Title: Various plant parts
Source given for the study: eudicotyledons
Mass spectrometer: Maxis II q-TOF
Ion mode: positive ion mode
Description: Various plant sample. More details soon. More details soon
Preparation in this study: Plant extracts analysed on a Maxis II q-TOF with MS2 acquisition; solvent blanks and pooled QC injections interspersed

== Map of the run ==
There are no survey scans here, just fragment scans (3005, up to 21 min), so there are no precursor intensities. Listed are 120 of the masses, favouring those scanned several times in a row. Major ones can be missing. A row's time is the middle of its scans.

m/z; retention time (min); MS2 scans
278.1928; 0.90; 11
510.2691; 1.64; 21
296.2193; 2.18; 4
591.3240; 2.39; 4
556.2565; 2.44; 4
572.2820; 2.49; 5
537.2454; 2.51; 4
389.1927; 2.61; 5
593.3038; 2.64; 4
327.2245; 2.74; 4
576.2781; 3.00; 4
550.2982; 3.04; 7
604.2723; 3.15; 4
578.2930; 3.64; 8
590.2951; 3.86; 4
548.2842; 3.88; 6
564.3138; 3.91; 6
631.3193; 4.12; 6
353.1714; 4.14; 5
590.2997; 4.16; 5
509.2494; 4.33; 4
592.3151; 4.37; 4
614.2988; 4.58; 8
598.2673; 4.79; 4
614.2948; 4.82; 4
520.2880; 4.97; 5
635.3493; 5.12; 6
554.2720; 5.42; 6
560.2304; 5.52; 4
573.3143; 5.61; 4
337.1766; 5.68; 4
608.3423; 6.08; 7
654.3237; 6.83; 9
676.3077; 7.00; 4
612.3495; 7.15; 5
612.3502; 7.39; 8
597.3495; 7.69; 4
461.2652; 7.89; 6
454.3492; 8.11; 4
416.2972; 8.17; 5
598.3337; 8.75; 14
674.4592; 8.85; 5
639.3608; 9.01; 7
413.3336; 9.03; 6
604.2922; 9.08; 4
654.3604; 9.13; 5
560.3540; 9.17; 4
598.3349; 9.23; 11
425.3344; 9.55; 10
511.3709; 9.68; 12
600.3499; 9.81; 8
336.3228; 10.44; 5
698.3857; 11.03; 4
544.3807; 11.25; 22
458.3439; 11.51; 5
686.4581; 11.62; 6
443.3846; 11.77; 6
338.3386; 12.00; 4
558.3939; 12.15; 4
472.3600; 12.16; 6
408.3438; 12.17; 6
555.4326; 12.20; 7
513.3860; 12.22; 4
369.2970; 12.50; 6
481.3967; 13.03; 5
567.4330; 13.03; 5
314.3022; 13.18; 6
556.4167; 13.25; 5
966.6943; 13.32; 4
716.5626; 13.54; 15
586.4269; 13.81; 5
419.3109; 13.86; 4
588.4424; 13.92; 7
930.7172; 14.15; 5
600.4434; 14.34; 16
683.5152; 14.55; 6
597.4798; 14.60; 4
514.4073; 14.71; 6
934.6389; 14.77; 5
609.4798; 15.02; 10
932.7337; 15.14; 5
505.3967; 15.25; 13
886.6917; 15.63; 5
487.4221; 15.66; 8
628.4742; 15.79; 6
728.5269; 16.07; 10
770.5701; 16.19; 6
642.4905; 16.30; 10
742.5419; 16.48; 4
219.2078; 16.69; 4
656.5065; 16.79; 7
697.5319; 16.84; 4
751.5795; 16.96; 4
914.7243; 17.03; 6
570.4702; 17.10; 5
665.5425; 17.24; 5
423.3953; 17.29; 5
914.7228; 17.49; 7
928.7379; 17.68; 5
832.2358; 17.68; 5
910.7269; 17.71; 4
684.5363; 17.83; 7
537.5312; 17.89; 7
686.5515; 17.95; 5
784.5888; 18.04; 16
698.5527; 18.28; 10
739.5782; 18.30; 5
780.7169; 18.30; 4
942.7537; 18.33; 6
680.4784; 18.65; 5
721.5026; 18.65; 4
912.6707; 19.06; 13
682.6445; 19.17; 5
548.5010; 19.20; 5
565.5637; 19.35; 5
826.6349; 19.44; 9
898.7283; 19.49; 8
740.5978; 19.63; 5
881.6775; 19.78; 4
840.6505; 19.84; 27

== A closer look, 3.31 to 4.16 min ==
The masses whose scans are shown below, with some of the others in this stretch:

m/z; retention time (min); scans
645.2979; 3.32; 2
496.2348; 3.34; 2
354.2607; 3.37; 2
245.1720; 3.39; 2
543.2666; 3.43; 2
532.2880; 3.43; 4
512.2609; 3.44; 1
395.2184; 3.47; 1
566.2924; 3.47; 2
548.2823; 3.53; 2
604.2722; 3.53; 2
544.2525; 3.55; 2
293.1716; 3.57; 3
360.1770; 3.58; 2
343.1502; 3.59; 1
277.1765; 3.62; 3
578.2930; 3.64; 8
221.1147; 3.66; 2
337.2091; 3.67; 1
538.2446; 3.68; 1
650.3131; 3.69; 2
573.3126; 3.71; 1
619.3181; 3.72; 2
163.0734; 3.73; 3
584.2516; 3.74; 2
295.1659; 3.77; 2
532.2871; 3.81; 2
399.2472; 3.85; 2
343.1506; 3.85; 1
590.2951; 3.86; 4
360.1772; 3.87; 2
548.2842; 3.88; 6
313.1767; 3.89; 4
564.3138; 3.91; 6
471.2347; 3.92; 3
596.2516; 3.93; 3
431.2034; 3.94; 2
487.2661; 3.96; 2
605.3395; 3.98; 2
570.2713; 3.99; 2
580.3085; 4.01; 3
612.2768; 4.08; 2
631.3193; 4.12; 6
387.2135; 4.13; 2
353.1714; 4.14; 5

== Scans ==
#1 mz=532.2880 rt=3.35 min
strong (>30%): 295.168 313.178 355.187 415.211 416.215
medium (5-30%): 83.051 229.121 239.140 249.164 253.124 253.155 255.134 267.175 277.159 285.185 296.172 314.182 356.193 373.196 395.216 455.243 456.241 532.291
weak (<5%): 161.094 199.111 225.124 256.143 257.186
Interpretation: Likely formula C29H38O8 ([M+NH4]+, ion C29H42NO8+). Class: Prenol lipids.
Annotated peaks:
199.111 = C14H15O+
229.121 = C15H17O2+
249.164 = C19H21+
253.124 = C17H17O2+
267.175 = C19H23O+
277.159 = C20H21O+
285.185 = C19H25O2+
295.168 = C20H23O2+
313.178 = C20H25O3+
355.187 = C22H27O4+ loss of C7H15NO4
373.196 = C22H29O5+ loss of C7H13NO3
395.216 = C25H31O4+ loss of C4H11NO4
415.211 = C24H31O6+ loss of C5H11NO2
455.243 = C27H35O6+ loss of C2H7NO2
456.241 = C26H34NO6+ loss of C3H8O2
532.291 = C29H42NO8+ precursor

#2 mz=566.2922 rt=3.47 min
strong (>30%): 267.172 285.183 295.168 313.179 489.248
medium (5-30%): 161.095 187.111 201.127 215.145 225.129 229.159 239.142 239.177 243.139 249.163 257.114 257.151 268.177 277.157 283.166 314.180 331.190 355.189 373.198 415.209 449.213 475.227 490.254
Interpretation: Tentative composition C29H44NO10+.
Annotated peaks:
161.095 = C11H13O+
187.111 = C13H15O+
201.127 = C14H17O+
215.145 = C15H19O+
225.129 = C16H17O+
229.159 = C16H21O+
239.142 = C17H19O+
239.177 = C18H23+
243.139 = C16H19O2+
249.163 = C19H21+
257.114 = C16H17O3+
257.151 = C17H21O2+
267.172 = C19H23O+
277.157 = C20H21O+
283.166 = C19H23O2+
285.183 = C19H25O2+
295.168 = C20H23O2+
313.179 = C20H25O3+
331.190 = C20H27O4+
355.189 = C22H27O4+
373.198 = C22H29O5+ loss of C7H15NO5
415.209 = C24H31O6+ loss of C5H13NO4
449.213 = C24H33O8+ loss of C5H11NO2
475.227 = C26H35O8+ loss of C3H9NO2
489.248 = C27H37O8+ loss of C2H7NO2

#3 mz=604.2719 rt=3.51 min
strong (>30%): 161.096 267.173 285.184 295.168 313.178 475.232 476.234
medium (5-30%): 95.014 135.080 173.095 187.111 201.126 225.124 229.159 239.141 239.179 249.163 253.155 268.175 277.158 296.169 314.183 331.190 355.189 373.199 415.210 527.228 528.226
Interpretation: Mass differences fit C5H7NO3 to 475.232. Formula candidates: C31H42NO11+ 0.11.

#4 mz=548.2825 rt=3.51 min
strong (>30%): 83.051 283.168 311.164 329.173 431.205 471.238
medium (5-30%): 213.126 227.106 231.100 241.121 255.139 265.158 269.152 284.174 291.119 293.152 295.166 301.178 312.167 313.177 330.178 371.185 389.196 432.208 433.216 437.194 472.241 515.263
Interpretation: Likely formula C29H38O9 ([M+NH4]+, ion C29H42NO9+).
Ranked candidates for C29H38O9 [M+NH4]+:
CC=C(C)C(=O)OC1C(OC(C)=O)C(C)=CC23OC2(CC(C)C3=O)C(=O)C(C)C(OC(C)=O)C2C1C2(C)C 0.14
not listed 0.86
Annotated peaks:
83.051 = C5H7O+
213.126 = C15H17O+
227.106 = C15H15O2+
231.100 = C14H15O3+
241.121 = C16H17O2+
255.139 = C17H19O2+
265.158 = C19H21O+
269.152 = C18H21O2+
283.168 = C19H23O2+
293.152 = C20H21O2+
295.166 = C20H23O2+
301.178 = C19H25O3+
311.164 = C20H23O3+
313.177 = C20H25O3+
329.173 = C20H25O4+
371.185 = C22H27O5+ loss of C7H15NO4
389.196 = C22H29O6+ loss of C7H13NO3
431.205 = C24H31O7+ loss of C5H11NO2
437.194 = C26H29O6+
471.238 = C27H35O7+ loss of C2H7NO2

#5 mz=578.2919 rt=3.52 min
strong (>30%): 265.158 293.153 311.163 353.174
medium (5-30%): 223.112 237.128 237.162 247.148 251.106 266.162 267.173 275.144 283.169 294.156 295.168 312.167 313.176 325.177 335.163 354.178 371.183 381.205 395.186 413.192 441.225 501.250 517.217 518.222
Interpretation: Likely formula C30H40O10 ([M+NH4]+, ion C30H44NO10+).
Annotated peaks:
223.112 = C16H15O+
237.128 = C17H17O+
237.162 = C18H21+
247.148 = C19H19+
251.106 = C17H15O2+
265.158 = C19H21O+
267.173 = C19H23O+
275.144 = C20H19O+
283.169 = C19H23O2+
293.153 = C20H21O2+
295.168 = C20H23O2+
311.163 = C20H23O3+
313.176 = C20H25O3+
325.177 = C21H25O3+
353.174 = C22H25O4+
371.183 = C22H27O5+
381.205 = C24H29O4+ loss of C6H15NO6
395.186 = C17H31O10+ loss of C13H13N
413.192 = C24H29O6+ loss of C6H15NO4
441.225 = C26H33O6+ loss of C4H11NO4
501.250 = C28H37O8+ loss of C2H7NO2

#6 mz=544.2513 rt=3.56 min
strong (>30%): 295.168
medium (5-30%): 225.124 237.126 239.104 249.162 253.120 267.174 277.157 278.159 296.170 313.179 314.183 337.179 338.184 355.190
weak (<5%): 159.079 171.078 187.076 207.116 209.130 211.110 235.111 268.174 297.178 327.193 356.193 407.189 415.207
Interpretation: Likely formula C29H34O9 ([M+NH4]+, ion C29H38NO9+). Class: Prenol lipids.
Annotated peaks:
207.116 = C16H15+
211.110 = C15H15O+
225.124 = C16H17O+
237.126 = C17H17O+
239.104 = C16H15O2+
249.162 = C19H21+
253.120 = C17H17O2+
267.174 = C19H23O+
277.157 = C20H21O+
295.168 = C20H23O2+
313.179 = C20H25O3+
327.193 = C21H27O3+
337.179 = C22H25O3+
355.190 = C22H27O4+ loss of C7H11NO5

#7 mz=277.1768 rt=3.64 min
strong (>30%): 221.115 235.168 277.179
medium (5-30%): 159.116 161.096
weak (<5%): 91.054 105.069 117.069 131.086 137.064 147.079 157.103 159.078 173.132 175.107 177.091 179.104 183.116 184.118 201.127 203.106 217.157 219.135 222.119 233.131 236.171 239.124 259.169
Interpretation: Likely formula C17H24O3 ([M+H]+, ion C17H25O3+).
Ranked candidates for C17H24O3 [M+H]+:
(2,6-ditert-butyl-4-formylphenyl) acetate, CC(=O)Oc1c(C(C)(C)C)cc(C=O)cc1C(C)(C)C 0.08
1-(3,5-ditert-butyl-4-hydroxyphenyl)propane-1,2-dione, CC(=O)C(=O)c1cc(C(C)(C)C)c(O)c(C(C)(C)C)c1 0.06
not listed 0.86
Annotated peaks:
91.054 = C7H7+ loss of C10H18O3
117.069 = C9H9+ loss of C8H16O3
131.086 = C10H11+ loss of C7H14O3
159.078 = C11H11O+ loss of C6H14O2
159.116 = C12H15+ loss of C5H10O3
161.096 = C11H13O+ loss of C6H12O2
173.132 = C13H17+ loss of C4H8O3
177.091 = C11H13O2+ loss of C6H12O
179.104 = C11H15O2+ loss of C6H10O
183.116 = C14H15+
201.127 = C14H17O+ loss of C3H8O2
203.106 = C13H15O2+ loss of C4H10O
217.157 = C15H21O+ loss of C2H4O2
219.135 = C14H19O2+ loss of C3H6O
221.115 = C13H17O3+ loss of C4H8
235.168 = C15H23O2+ loss of C2H2O
277.179 = C17H25O3+ precursor

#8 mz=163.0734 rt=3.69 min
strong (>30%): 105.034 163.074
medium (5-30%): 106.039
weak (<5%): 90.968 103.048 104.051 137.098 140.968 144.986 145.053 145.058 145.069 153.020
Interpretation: Tentative composition C10H11O2+. This scan alone may not settle the call.
Ranked candidates for C10H10O2 [M+H]+:
Benzoylacetone, CC(=O)CC(=O)c1ccccc1 0.35
Allyl benzoate, C=CCOC(=O)c1ccccc1 0.07
not listed 0.58
Annotated peaks:
105.034 = C7H5O+ loss of C3H6O
163.074 = C10H11O2+ precursor

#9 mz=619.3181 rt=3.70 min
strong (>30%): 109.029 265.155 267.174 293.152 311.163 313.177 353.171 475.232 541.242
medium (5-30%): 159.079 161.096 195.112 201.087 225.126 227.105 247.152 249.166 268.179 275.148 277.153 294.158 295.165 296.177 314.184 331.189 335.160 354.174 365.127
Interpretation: Tentative composition C32H47N2O10+. This ion alone may not settle the call.
Annotated peaks:
109.029 = C6H5O2+
159.079 = C11H11O+
161.096 = C11H13O+
195.112 = C10H15N2O2+
201.087 = C8H13N2O4+
225.126 = C16H17O+
227.105 = C15H15O2+
247.152 = C12H23O5+
249.166 = C19H21+
267.174 = C19H23O+
275.148 = C13H23O6+
277.153 = C15H21N2O3+
295.165 = C15H23N2O4+
541.242 = C30H37O9+

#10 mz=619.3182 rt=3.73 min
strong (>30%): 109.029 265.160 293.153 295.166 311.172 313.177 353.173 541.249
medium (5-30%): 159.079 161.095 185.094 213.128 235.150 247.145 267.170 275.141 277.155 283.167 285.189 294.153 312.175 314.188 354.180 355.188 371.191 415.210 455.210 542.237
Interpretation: Tentative composition C32H47N2O10+. This ion alone may not settle the call.
Annotated peaks:
109.029 = C6H5O2+
159.079 = C11H11O+
161.095 = C11H13O+
185.094 = C13H13O+
213.128 = C15H17O+
235.150 = C18H19+
265.160 = C19H21O+
267.170 = C14H23N2O3+
277.155 = C15H21N2O3+
293.153 = C20H21O2+
294.153 = C12H24NO7+
314.188 = C23H24N+
455.210 = C26H31O7+ loss of C6H16N2O3
541.249 = C29H37N2O8+
542.237 = C29H36NO9+

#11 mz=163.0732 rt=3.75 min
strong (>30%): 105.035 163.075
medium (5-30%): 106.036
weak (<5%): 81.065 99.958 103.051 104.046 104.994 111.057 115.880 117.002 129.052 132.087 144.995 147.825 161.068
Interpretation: Ion formula C10H11O2+; adduct and structure open. This scan alone may not settle the call.
Ranked candidates:
Allyl benzoate, C=CCOC(=O)c1ccccc1 as [M+H]+ 0.30
Benzoylacetone, CC(=O)CC(=O)c1ccccc1 as [M+H]+ 0.09
3-hydroxypropyl benzoate, O=C(OCCCO)c1ccccc1 as [M+H-H2O]+ 0.05
not listed 0.56
Annotated peaks:
105.035 = C7H5O+ loss of C3H6O
163.075 = C10H11O2+ precursor

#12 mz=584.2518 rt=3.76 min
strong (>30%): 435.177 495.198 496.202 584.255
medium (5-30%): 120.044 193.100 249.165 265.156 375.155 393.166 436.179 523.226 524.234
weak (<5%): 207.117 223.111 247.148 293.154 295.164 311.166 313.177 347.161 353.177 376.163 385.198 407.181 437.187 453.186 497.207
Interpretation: Formula candidates: C24H42NO15+ 0.17; C31H38NO10+ 0.09.

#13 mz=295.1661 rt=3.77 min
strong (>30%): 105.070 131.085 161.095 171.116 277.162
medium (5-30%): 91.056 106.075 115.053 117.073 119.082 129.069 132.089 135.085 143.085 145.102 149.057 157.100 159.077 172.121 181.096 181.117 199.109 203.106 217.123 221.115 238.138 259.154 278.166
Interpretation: Likely formula C20H22O2 ([M+H]+, ion C20H23O2+).
Annotated peaks:
91.056 = C7H7+
105.070 = C8H9+ loss of C12H14O2
115.053 = C9H7+ loss of C11H16O2
129.069 = C10H9+ loss of C10H14O2
131.085 = C10H11+ loss of C10H12O2
143.085 = C11H11+ loss of C9H12O2
145.102 = C11H13+ loss of C9H10O2
157.100 = C12H13+ loss of C8H10O2
161.095 = C11H13O+ loss of C9H10O
171.116 = C13H15+ loss of C7H8O2
199.109 = C14H15O+ loss of C6H8O
203.106 = C13H15O2+ loss of C7H8
217.123 = C14H17O2+ loss of C6H6

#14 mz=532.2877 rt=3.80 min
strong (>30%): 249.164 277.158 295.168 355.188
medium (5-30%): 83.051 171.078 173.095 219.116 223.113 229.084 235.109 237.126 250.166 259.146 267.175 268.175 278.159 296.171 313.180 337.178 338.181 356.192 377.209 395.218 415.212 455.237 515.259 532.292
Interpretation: Likely formula C29H38O8 ([M+NH4]+, ion C29H42NO8+).
Annotated peaks:
83.051 = C5H7O+
173.095 = C12H13O+
219.116 = C17H15+
223.113 = C16H15O+
229.084 = C14H13O3+
235.109 = C17H15O+
237.126 = C17H17O+
249.164 = C19H21+
259.146 = C20H19+
267.175 = C19H23O+
268.175 = C11H26NO6+
277.158 = C20H21O+
295.168 = C20H23O2+
313.180 = C20H25O3+
337.178 = C22H25O3+ loss of C7H17NO5
355.188 = C22H27O4+ loss of C7H15NO4
395.218 = C25H31O4+ loss of C4H11NO4
415.212 = C24H31O6+ loss of C5H11NO2
455.237 = C27H35O6+ loss of C2H7NO2
515.259 = C29H39O8+ loss of NH3
532.292 = C29H42NO8+ precursor

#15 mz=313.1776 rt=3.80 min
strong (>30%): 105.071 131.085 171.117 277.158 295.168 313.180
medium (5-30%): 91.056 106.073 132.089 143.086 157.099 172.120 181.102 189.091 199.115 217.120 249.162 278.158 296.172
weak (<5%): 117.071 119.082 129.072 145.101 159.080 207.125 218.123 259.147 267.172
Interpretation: Tentative composition C20H25O3+. This scan alone may not settle the call.
Annotated peaks:
91.056 = C7H7+
105.071 = C8H9+
117.071 = C9H9+ loss of C11H16O3
131.085 = C10H11+ loss of C10H14O3
143.086 = C11H11+ loss of C9H14O3
171.117 = C13H15+ loss of C7H10O3
181.102 = C14H13+ loss of C6H12O3
189.091 = C12H13O2+ loss of C8H12O
217.120 = C14H17O2+ loss of C6H8O
249.162 = C19H21+ loss of CH2O2 + H2O
259.147 = C20H19+ loss of 3 H2O
267.172 = C19H23O+ loss of CH2O2
277.158 = C20H21O+ loss of 2 H2O
295.168 = C20H23O2+ loss of H2O
313.180 = C20H25O3+ precursor

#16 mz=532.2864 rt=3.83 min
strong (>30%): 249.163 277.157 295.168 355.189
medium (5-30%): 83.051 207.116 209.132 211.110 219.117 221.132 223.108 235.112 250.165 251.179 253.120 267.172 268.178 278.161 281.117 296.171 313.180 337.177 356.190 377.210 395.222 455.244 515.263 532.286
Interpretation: Likely formula C29H38O8 ([M+NH4]+, ion C29H42NO8+). Class: Prenol lipids.
Annotated peaks:
207.116 = C16H15+
209.132 = C16H17+
211.110 = C15H15O+
219.117 = C17H15+
221.132 = C17H17+
235.112 = C17H15O+
249.163 = C19H21+
251.179 = C19H23+
253.120 = C17H17O2+
267.172 = C19H23O+
277.157 = C20H21O+
281.117 = C18H17O3+
295.168 = C20H23O2+
313.180 = C20H25O3+
337.177 = C22H25O3+ loss of C7H17NO5
355.189 = C22H27O4+ loss of C7H15NO4
395.222 = C25H31O4+ loss of C4H11NO4
455.244 = C27H35O6+ loss of C2H7NO2
515.263 = C29H39O8+ loss of NH3
532.286 = C29H42NO8+ precursor

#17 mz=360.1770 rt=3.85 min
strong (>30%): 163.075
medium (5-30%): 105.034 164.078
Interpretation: [M+NH4]+ of C20H22O5; best candidate, uncertain: Di(propylene glycol) dibenzoate, CC(COCC(C)OC(=O)c1ccccc1)OC(=O)c1ccccc1.
Ranked candidates for C20H22O5 [M+NH4]+:
Di(propylene glycol) dibenzoate, CC(COCC(C)OC(=O)c1ccccc1)OC(=O)c1ccccc1 0.63
2-(2-benzoyloxypropoxy)propyl benzoate, CC(COC(=O)c1ccccc1)OCC(C)OC(=O)c1ccccc1 0.14
2-(1-benzoyloxypropan-2-yloxy)propyl benzoate, CC(COC(=O)c1ccccc1)OC(C)COC(=O)c1ccccc1 0.06
3-(3-benzoyloxypropoxy)propyl benzoate, O=C(OCCCOCCCOC(=O)c1ccccc1)c1ccccc1 0.04
not listed 0.13
Annotated peaks:
105.034 = C7H5O+
163.075 = C10H11O2+ loss of C10H15NO3

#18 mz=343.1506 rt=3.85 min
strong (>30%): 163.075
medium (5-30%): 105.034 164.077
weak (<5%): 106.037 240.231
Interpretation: Comes out with scan 17, and the two masses fit one molecule, C20H22O5, as [M+NH4]+ there and [M+H]+ here. [M+H]+ of C20H22O5; best candidate, uncertain: Di(propylene glycol) dibenzoate, CC(COCC(C)OC(=O)c1ccccc1)OC(=O)c1ccccc1. Class: Benzene and substituted derivatives.
Ranked candidates for C20H22O5 [M+H]+:
Di(propylene glycol) dibenzoate, CC(COCC(C)OC(=O)c1ccccc1)OC(=O)c1ccccc1 0.61
2-(2-benzoyloxypropoxy)propyl benzoate, CC(COC(=O)c1ccccc1)OCC(C)OC(=O)c1ccccc1 0.11
3-(3-benzoyloxypropoxy)propyl benzoate, O=C(OCCCOCCCOC(=O)c1ccccc1)c1ccccc1 0.10
2-(1-benzoyloxypropan-2-yloxy)propyl benzoate, CC(COC(=O)c1ccccc1)OC(C)COC(=O)c1ccccc1 0.09
not listed 0.09
Annotated peaks:
105.034 = C7H5O+
163.075 = C10H11O2+ loss of C10H12O3

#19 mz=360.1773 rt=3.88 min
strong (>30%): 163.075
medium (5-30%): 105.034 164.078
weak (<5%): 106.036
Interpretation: [M+NH4]+ of C20H22O5; best candidate, uncertain: Di(propylene glycol) dibenzoate, CC(COCC(C)OC(=O)c1ccccc1)OC(=O)c1ccccc1. Class: Benzene and substituted derivatives.
Ranked candidates for C20H22O5 [M+NH4]+:
Di(propylene glycol) dibenzoate, CC(COCC(C)OC(=O)c1ccccc1)OC(=O)c1ccccc1 0.63
2-(2-benzoyloxypropoxy)propyl benzoate, CC(COC(=O)c1ccccc1)OCC(C)OC(=O)c1ccccc1 0.14
2-(1-benzoyloxypropan-2-yloxy)propyl benzoate, CC(COC(=O)c1ccccc1)OC(C)COC(=O)c1ccccc1 0.06
3-(3-benzoyloxypropoxy)propyl benzoate, O=C(OCCCOCCCOC(=O)c1ccccc1)c1ccccc1 0.04
not listed 0.13
Annotated peaks:
105.034 = C7H5O+
163.075 = C10H11O2+ loss of C10H15NO3

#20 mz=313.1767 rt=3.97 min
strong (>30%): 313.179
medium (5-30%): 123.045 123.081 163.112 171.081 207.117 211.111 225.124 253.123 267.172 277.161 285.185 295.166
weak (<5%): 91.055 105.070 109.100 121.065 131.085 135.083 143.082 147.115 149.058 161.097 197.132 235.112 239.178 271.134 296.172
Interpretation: Tentative composition C20H25O3+. This scan alone may not settle the call.
Annotated peaks:
91.055 = C7H7+
105.070 = C8H9+
109.100 = C8H13+
121.065 = C8H9O+ loss of C12H16O2
123.045 = C7H7O2+ loss of C13H18O
123.081 = C8H11O+ loss of C12H14O2
131.085 = C10H11+ loss of C10H14O3
147.115 = C11H15+ loss of C9H10O3
149.058 = C9H9O2+ loss of C11H16O
161.097 = C11H13O+ loss of C9H12O2
163.112 = C11H15O+ loss of C9H10O2
171.081 = C12H11O+ loss of C8H14O2
197.132 = C15H17+ loss of C5H8O3
207.117 = C16H15+ loss of C4H10O3
211.111 = C15H15O+ loss of C5H10O2
235.112 = C17H15O+
239.178 = C18H23+ loss of C2H2O3
253.123 = C17H17O2+ loss of C3H8O
267.172 = C19H23O+ loss of CH2O2
271.134 = C17H19O3+ loss of C3H6
277.161 = C20H21O+ loss of 2 H2O
285.185 = C19H25O2+ loss of CO
295.166 = C20H23O2+ loss of H2O
313.179 = C20H25O3+ precursor

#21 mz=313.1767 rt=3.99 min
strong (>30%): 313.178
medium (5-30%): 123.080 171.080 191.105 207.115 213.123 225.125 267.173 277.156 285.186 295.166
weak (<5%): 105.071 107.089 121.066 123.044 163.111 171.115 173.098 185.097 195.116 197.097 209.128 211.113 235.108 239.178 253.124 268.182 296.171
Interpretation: Tentative composition C20H25O3+. This scan alone may not settle the call.
Annotated peaks:
105.071 = C8H9+
121.066 = C8H9O+ loss of C12H16O2
123.044 = C7H7O2+ loss of C13H18O
123.080 = C8H11O+ loss of C12H14O2
163.111 = C11H15O+ loss of C9H10O2
171.080 = C12H11O+ loss of C8H14O2
171.115 = C13H15+ loss of C7H10O3
173.098 = C12H13O+ loss of C8H12O2
185.097 = C13H13O+ loss of C7H12O2
191.105 = C12H15O2+ loss of C8H10O
195.116 = C15H15+ loss of C5H10O3
197.097 = C14H13O+ loss of C6H12O2
207.115 = C16H15+ loss of C4H10O3
211.113 = C15H15O+ loss of C5H10O2
225.125 = C16H17O+ loss of C4H8O2
239.178 = C18H23+ loss of C2H2O3
253.124 = C17H17O2+ loss of C3H8O
267.173 = C19H23O+ loss of CH2O2
277.156 = C20H21O+ loss of 2 H2O
285.186 = C19H25O2+ loss of CO
295.166 = C20H23O2+ loss of H2O
313.178 = C20H25O3+ precursor

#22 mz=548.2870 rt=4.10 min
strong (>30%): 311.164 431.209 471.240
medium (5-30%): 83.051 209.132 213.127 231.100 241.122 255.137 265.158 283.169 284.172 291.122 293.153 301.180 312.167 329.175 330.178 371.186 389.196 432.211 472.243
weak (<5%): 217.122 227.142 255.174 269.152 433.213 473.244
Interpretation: Ion formula C29H42NO9+; adduct and structure open.
Annotated peaks:
209.132 = C16H17+
213.127 = C15H17O+
217.122 = C14H17O2+
227.142 = C16H19O+
231.100 = C14H15O3+
241.122 = C16H17O2+
255.137 = C17H19O2+
255.174 = C18H23O+
265.158 = C19H21O+
269.152 = C18H21O2+
283.169 = C19H23O2+
291.122 = C16H19O5+
293.153 = C20H21O2+
301.180 = C19H25O3+
311.164 = C20H23O3+
329.175 = C20H25O4+
371.186 = C22H27O5+ loss of C7H15NO4
389.196 = C22H29O6+ loss of C7H13NO3
471.240 = C27H35O7+ loss of C2H7NO2

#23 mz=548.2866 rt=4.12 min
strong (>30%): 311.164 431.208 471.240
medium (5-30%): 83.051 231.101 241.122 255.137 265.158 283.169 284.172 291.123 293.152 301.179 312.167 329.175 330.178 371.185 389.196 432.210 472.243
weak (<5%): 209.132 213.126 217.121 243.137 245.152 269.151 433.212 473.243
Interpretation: Likely formula C29H38O9 ([M+NH4]+, ion C29H42NO9+).
Ranked candidates for C29H38O9 [M+NH4]+:
CC=C(C)C(=O)OC1C(OC(C)=O)C(C)=CC23OC2(CC(C)C3=O)C(=O)C(C)C(OC(C)=O)C2C1C2(C)C 0.14
not listed 0.86
Annotated peaks:
209.132 = C16H17+
213.126 = C15H17O+
231.101 = C14H15O3+
241.122 = C16H17O2+
255.137 = C17H19O2+
265.158 = C19H21O+
283.169 = C19H23O2+
291.123 = C16H19O5+
293.152 = C20H21O2+
301.179 = C19H25O3+
311.164 = C20H23O3+
329.175 = C20H25O4+
371.185 = C22H27O5+ loss of C7H15NO4
389.196 = C22H29O6+ loss of C7H13NO3
431.208 = C24H31O7+ loss of C5H11NO2
471.240 = C27H35O7+ loss of C2H7NO2

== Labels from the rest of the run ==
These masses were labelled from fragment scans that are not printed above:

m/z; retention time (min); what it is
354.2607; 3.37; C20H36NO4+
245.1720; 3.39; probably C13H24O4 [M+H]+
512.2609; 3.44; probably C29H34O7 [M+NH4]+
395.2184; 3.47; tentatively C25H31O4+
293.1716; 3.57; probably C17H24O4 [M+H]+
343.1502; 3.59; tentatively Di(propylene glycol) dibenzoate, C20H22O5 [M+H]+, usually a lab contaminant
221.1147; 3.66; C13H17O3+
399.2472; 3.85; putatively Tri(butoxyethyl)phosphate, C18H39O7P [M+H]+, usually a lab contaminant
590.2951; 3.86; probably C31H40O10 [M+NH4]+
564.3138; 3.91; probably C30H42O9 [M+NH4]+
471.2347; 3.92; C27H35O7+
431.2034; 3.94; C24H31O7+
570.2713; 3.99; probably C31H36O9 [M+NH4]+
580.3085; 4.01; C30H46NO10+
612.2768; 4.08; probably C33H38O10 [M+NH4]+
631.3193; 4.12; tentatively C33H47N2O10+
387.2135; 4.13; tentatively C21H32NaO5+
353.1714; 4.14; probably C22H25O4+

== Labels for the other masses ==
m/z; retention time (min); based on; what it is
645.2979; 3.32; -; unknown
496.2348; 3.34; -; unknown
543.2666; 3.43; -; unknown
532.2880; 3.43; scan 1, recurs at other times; probably C29H38O8 [M+NH4]+ (perhaps background, or a peak's tail)
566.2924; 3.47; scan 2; tentatively C29H44NO10+
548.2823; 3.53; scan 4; probably C29H38O9 [M+NH4]+
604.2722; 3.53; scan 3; unknown
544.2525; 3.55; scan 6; probably C29H34O9 [M+NH4]+
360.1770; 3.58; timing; probably [M+NH4]+ of the molecule that gives 343.1502 (tentatively Di(propylene glycol) dibenzoate), usually a lab contaminant
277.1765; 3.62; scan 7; probably C17H24O3 [M+H]+
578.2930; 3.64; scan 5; probably C30H40O10 [M+NH4]+
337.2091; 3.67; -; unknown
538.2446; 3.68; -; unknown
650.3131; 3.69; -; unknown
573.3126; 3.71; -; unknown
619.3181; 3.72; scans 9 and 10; tentatively C32H47N2O10+
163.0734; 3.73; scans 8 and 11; tentatively C10H11O2+
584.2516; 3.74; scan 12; unknown
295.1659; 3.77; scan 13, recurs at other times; probably C20H22O2 [M+H]+ (perhaps background, or a peak's tail)
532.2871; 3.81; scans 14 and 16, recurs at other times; probably C29H38O8 [M+NH4]+ (perhaps background, or a peak's tail)
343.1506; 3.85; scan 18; tentatively Di(propylene glycol) dibenzoate, C20H22O5 [M+H]+, usually a lab contaminant
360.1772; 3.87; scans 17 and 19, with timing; probably [M+NH4]+ of the molecule that gives 343.1506 (tentatively Di(propylene glycol) dibenzoate), usually a lab contaminant
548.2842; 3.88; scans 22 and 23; probably C29H38O9 [M+NH4]+
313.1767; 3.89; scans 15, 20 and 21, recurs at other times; tentatively C20H25O3+ (perhaps background, or a peak's tail)
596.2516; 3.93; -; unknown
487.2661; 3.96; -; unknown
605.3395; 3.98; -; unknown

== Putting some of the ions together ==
- At 3.59 min, 2 masses probably come from one molecule, tentatively Di(propylene glycol) dibenzoate (C20H22O5), usually a lab contaminant: 343.1502 [M+H]+ and 360.1770 [M+NH4]+.
- At 3.85 min, 2 masses probably come from one molecule, tentatively Di(propylene glycol) dibenzoate (C20H22O5), usually a lab contaminant: 343.1506 [M+H]+ and 360.1772 [M+NH4]+.